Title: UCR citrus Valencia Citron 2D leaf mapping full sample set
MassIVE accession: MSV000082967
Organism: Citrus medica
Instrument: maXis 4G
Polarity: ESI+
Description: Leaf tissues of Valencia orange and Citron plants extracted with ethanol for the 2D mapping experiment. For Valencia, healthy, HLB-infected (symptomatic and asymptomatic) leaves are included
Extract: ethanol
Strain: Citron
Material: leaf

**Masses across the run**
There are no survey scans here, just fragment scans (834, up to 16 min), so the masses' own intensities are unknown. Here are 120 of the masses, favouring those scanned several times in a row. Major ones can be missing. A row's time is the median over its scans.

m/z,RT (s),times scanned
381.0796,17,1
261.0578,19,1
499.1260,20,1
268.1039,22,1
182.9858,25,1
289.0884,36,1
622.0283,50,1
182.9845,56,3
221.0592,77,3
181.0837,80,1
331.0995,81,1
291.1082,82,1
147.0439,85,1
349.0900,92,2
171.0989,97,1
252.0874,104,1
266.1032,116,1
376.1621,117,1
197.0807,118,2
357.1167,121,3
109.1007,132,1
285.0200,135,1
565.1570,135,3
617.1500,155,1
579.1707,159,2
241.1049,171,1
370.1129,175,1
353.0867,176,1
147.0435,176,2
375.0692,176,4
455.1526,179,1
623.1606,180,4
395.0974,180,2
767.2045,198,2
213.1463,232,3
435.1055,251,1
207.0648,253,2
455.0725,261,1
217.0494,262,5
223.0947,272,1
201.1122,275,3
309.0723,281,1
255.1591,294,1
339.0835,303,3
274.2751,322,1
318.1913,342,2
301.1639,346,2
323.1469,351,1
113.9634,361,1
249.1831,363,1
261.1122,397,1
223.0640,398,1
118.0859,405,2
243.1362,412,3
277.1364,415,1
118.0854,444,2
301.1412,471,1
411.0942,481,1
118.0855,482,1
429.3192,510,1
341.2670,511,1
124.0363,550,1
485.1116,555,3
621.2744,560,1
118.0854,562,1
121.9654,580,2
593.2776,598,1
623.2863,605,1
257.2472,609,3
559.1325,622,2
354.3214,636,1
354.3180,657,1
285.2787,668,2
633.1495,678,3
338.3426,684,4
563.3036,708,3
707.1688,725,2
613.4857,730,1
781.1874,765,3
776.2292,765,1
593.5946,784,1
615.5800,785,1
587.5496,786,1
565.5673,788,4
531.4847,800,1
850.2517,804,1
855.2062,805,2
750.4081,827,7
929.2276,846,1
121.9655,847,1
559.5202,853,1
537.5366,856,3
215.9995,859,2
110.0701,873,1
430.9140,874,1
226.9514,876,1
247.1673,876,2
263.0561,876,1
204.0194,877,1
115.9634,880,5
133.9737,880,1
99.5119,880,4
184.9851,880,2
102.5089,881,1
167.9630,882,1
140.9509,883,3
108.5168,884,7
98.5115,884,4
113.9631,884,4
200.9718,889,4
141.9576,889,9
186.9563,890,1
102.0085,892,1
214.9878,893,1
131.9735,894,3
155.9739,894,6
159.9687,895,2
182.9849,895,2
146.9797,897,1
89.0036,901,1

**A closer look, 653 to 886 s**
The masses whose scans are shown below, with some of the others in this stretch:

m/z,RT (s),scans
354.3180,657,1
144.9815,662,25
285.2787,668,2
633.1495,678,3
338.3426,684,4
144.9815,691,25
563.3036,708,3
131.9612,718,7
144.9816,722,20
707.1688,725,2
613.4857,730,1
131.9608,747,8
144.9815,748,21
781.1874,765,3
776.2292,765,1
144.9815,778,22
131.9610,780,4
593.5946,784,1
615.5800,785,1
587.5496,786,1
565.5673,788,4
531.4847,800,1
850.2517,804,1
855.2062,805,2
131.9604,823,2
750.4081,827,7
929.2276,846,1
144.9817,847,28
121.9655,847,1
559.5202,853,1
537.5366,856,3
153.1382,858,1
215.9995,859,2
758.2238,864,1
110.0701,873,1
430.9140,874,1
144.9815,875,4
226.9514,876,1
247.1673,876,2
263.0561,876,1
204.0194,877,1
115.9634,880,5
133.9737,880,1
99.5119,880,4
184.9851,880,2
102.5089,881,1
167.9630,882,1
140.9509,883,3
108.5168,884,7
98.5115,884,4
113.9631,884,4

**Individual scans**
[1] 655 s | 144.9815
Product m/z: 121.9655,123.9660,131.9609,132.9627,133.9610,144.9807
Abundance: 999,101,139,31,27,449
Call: Likely inorganic or metal-containing ion.

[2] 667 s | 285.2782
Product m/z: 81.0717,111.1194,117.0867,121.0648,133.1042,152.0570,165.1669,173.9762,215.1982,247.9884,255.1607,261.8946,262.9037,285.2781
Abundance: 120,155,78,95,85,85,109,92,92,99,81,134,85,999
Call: Ion formula C18H37O2+; adduct and structure open. This scan alone may not settle the call.

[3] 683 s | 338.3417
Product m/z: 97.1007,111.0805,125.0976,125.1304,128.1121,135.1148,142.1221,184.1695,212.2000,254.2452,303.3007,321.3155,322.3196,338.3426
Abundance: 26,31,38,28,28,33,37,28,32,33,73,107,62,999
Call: Tentatively the lipid FA 22:1 amide (C22H43NO, [M+H]+).
Peak assignments:
97.1007: C7H13+
111.0805: C7H11O+
142.1221: C8H16NO+
184.1695: C11H22NO+
212.2000: C13H26NO+
254.2452: C16H32NO+ loss of C6H12
321.3155: C22H41O+ loss of NH3
338.3426: C22H44NO+ (precursor)

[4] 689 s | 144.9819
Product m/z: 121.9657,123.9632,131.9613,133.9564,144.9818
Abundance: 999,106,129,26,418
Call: Likely inorganic or metal-containing ion.

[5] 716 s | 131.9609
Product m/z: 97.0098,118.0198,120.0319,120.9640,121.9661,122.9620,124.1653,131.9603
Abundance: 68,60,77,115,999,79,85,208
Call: Likely inorganic or metal-containing ion. This scan alone may not settle the call.

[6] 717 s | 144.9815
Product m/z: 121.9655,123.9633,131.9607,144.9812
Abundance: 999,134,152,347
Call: Likely inorganic or metal-containing ion.

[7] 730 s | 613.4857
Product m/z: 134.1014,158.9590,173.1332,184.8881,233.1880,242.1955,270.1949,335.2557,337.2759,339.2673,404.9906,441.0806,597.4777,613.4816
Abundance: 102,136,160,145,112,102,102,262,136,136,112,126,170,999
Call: Ion formula C39H65O5+; adduct and structure open. This scan alone may not settle the call.

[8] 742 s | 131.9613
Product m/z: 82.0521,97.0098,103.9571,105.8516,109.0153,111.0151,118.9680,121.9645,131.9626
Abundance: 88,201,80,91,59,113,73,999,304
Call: Likely inorganic or metal-containing ion. This scan alone may not settle the call.

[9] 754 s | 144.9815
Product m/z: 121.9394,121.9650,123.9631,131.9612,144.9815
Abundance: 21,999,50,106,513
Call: Likely inorganic or metal-containing ion.

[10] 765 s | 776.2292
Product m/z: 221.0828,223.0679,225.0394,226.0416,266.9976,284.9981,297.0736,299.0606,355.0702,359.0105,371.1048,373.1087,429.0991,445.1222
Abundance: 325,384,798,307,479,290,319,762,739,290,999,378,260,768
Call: Likely siloxane background ion. This scan alone may not settle the call.

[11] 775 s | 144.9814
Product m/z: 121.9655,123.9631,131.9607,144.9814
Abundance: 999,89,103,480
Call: Likely inorganic or metal-containing ion.

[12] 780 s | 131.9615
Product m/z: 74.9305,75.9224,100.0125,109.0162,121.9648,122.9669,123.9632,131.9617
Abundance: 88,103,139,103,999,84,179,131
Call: Likely inorganic or metal-containing ion. This scan alone may not settle the call.

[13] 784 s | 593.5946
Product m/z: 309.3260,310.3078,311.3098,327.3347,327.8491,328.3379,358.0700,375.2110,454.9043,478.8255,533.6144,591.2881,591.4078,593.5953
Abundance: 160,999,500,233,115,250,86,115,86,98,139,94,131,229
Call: C38H77N2O2+; most likely C38H76N2O2 as [M+H]+. No structure assigned. This scan alone may not settle the call.
Structure candidates for C38H76N2O2 [M+H]+, most likely first:
CCCCCCCCCCCCCCCCCC(=O)NCCNC(=O)CCCCCCCCCCCCCCCCC (0.31)
CC(C)CCCCCCCCCCCCCCC(=O)NCCNC(=O)CCCCCCCCCCCCCCC(C)C (0.04)
not listed (0.65)
Peak assignments:
309.3260: C20H41N2+
310.3078: C20H40NO+
327.3347: C20H43N2O+
593.5953: C38H77N2O2+ (precursor)

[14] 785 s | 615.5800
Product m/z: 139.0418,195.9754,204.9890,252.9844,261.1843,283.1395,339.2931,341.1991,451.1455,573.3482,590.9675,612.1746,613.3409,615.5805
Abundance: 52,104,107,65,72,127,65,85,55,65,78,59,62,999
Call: Comes out with scan 13, and together they fit one molecule, C38H76N2O2, as [M+H]+ there and [M+Na]+ here. That would make the ion C38H76N2NaO2+.

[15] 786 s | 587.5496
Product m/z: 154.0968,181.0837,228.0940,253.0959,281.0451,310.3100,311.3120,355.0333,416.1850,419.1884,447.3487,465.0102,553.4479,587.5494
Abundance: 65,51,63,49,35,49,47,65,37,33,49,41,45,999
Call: Ion formula C36H72N2NaO2+; adduct and structure open. This ion alone may not settle the call.

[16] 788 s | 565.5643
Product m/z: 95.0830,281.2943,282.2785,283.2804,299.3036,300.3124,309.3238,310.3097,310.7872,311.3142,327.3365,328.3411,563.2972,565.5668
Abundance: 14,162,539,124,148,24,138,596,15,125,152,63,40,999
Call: Likely N-[2-(hexadecanoylamino)ethyl]octadecanamide, CCCCCCCCCCCCCCCCCC(=O)NCCNC(=O)CCCCCCCCCCCCCCC or a close isomer (C36H72N2O2, [M+H]+).
Peak assignments:
281.2943: C18H37N2+
282.2785: C18H36NO+
299.3036: C18H39N2O+
309.3238: C20H41N2+
310.3097: C20H40NO+
327.3365: C20H43N2O+
565.5668: C36H73N2O2+ (precursor)

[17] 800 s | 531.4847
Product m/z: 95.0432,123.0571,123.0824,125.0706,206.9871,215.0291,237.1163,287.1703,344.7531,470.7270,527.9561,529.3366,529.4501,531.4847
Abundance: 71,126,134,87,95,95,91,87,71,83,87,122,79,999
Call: Ion formula C32H64N2NaO2+; adduct and structure open. This ion alone may not settle the call.

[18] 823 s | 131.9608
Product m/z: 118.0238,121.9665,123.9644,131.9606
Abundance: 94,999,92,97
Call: Likely inorganic or metal-containing ion. This scan alone may not settle the call.

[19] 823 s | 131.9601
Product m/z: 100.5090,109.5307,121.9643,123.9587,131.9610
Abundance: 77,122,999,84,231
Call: Likely inorganic or metal-containing ion. This scan alone may not settle the call.

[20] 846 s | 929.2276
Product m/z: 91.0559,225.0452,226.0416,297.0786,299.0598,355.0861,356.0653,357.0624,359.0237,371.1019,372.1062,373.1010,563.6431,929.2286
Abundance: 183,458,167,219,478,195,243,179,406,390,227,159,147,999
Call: Likely siloxane background ion. This scan alone may not settle the call.

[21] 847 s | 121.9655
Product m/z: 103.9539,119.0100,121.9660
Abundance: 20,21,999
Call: Likely inorganic or metal-containing ion. This scan alone may not settle the call.

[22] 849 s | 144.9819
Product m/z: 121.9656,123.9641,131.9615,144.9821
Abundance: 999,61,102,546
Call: Likely inorganic or metal-containing ion.

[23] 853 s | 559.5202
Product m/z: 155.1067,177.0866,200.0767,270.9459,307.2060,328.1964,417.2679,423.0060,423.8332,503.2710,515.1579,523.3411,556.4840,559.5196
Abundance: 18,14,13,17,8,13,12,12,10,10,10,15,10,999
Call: Ion formula probably C34H68N2NaO2+. This ion alone may not settle the call.

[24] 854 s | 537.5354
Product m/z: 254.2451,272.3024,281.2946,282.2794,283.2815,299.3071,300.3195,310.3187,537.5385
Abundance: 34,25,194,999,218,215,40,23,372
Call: Tentatively N-[2-(hexadecanoylamino)ethyl]hexadecanamide, CCCCCCCCCCCCCCCC(=O)NCCNC(=O)CCCCCCCCCCCCCCC or a related isomer (C34H68N2O2, [M+H]+). Class: Fatty Acyls. This scan alone may not settle the call.
Peak assignments:
281.2946: C18H37N2+
282.2794: C18H36NO+
299.3071: C18H39N2O+
537.5385: C34H69N2O2+ (precursor)

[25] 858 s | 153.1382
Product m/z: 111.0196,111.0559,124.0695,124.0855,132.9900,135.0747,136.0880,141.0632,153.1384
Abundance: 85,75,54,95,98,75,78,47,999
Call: Ion formula probably C9H17N2+. This scan alone may not settle the call.

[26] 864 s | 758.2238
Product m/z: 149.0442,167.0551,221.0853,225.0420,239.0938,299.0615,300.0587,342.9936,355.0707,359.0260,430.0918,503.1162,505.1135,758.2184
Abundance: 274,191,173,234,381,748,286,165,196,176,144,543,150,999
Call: Likely siloxane background ion. This scan alone may not settle the call.

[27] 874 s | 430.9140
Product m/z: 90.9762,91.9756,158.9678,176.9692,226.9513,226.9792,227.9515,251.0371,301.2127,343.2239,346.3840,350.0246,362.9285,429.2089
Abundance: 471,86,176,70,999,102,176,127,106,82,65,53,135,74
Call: Likely salt cluster ion.

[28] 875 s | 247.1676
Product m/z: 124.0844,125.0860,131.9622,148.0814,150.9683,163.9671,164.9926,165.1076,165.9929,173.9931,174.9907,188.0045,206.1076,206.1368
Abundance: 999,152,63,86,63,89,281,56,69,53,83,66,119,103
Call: Ion formula C12H19N6+; adduct and structure open. This scan alone may not settle the call. Some main peaks are unassigned, so the spectrum may be mixed.

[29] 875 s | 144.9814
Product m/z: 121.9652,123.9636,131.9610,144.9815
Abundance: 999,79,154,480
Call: Likely inorganic or metal-containing ion.

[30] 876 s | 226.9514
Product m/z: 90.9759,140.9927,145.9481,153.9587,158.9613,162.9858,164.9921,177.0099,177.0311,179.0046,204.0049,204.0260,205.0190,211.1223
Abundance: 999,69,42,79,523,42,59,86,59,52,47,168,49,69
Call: Likely salt cluster ion.

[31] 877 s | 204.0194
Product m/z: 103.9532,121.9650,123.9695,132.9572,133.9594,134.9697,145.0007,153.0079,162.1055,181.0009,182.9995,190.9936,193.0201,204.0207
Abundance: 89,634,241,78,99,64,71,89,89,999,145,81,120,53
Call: Probably not a sample metabolite as such: iron adduct ion, FeC5H12N2O3+. This scan alone may not settle the call.

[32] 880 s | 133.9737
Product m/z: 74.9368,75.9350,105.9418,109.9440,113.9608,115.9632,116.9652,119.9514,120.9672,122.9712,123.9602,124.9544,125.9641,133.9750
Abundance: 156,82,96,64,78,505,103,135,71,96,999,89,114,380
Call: Likely inorganic or metal-containing ion. This scan alone may not settle the call.

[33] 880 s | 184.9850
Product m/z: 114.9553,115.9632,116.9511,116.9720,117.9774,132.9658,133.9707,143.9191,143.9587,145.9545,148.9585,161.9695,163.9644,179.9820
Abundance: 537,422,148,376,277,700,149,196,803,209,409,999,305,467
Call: Likely inorganic or metal-containing ion.

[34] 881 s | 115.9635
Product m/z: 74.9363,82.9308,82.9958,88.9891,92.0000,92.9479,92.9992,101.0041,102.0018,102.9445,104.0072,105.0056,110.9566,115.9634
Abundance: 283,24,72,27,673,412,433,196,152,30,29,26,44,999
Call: Likely inorganic or metal-containing ion. This scan alone may not settle the call.

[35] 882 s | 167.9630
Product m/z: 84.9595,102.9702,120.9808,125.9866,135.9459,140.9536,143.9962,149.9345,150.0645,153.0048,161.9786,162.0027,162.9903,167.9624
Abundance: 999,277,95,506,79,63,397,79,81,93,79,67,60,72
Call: Likely inorganic or metal-containing ion.

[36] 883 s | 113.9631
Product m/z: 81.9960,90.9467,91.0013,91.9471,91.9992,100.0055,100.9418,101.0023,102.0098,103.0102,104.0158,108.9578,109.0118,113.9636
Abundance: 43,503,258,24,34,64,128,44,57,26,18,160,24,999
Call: Probably not a sample metabolite as such: iron adduct ion, FeC2H4NO+. This scan alone may not settle the call.

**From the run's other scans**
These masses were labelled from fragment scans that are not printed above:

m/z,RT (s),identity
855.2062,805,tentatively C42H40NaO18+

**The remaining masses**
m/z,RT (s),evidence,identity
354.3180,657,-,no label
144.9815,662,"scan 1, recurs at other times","probably an inorganic or metal-containing ion (perhaps background, or a peak's tail)"
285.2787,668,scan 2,probably C18H37O2+
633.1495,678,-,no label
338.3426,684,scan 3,"tentatively FA 22:1 amide, C22H43NO [M+H]+, usually a lab contaminant"
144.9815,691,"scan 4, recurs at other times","probably an inorganic or metal-containing ion (perhaps background, or a peak's tail)"
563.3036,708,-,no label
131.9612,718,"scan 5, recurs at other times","probably an inorganic or metal-containing ion (perhaps background, or a peak's tail)"
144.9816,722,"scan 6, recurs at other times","probably an inorganic or metal-containing ion (perhaps background, or a peak's tail)"
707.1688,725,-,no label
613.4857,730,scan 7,probably C39H65O5+
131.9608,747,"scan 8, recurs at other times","probably an inorganic or metal-containing ion (perhaps background, or a peak's tail)"
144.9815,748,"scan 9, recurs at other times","probably an inorganic or metal-containing ion (perhaps background, or a peak's tail)"
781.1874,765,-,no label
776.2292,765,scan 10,probably a siloxane background ion
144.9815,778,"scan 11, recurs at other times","probably an inorganic or metal-containing ion (perhaps background, or a peak's tail)"
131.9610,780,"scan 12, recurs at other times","probably an inorganic or metal-containing ion (perhaps background, or a peak's tail)"
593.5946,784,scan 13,probably C38H76N2O2 [M+H]+
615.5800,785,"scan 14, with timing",probably [M+Na]+ of the molecule that gives 593.5946 (C38H76N2O2)
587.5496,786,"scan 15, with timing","probably [M+Na]+ of the molecule that gives 565.5673 (likely N-[2-(hexadecanoylamino)ethyl]octadecanamide or an isomer), usually a lab contaminant"
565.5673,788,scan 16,"likely N-[2-(hexadecanoylamino)ethyl]octadecanamide or an isomer, C36H72N2O2 [M+H]+, usually a lab contaminant"
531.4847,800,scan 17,probably C32H64N2NaO2+
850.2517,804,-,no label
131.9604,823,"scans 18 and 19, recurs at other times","probably an inorganic or metal-containing ion (perhaps background, or a peak's tail)"
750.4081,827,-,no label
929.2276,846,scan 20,probably a siloxane background ion
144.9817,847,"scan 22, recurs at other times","probably an inorganic or metal-containing ion (perhaps background, or a peak's tail)"
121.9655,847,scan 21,probably an inorganic or metal-containing ion
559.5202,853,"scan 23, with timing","probably [M+Na]+ of the molecule that gives 537.5366 (tentatively N-[2-(hexadecanoylamino)ethyl]hexadecanamide or an isomer), usually a lab contaminant"
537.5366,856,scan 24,"tentatively N-[2-(hexadecanoylamino)ethyl]hexadecanamide or an isomer, C34H68N2O2 [M+H]+, usually a lab contaminant"
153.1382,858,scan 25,tentatively C9H17N2+
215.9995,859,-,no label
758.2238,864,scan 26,probably a siloxane background ion
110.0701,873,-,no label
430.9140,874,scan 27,probably a salt cluster ion
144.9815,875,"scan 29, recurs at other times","probably an inorganic or metal-containing ion (perhaps background, or a peak's tail)"
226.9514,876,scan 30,probably a salt cluster ion
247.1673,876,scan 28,probably C12H19N6+ (the spectrum may be mixed)
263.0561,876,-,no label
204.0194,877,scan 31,probably an iron adduct ion
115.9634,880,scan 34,probably an inorganic or metal-containing ion
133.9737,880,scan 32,probably an inorganic or metal-containing ion
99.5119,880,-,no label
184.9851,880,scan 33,probably an inorganic or metal-containing ion
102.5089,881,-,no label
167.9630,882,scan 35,probably an inorganic or metal-containing ion
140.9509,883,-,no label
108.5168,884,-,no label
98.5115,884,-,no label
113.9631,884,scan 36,probably an iron adduct ion

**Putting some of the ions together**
- At 784 s, 2 masses probably come from one molecule, C38H76N2O2: 593.5946 [M+H]+ and 615.5800 [M+Na]+.
- At 788 s, 2 masses probably come from one molecule, likely N-[2-(hexadecanoylamino)ethyl]octadecanamide or an isomer (C36H72N2O2), usually a lab contaminant: 565.5673 [M+H]+ and 587.5496 [M+Na]+.
- At 856 s, 2 masses probably come from one molecule, tentatively N-[2-(hexadecanoylamino)ethyl]hexadecanamide or an isomer (C34H68N2O2), usually a lab contaminant: 537.5366 [M+H]+ and 559.5202 [M+Na]+.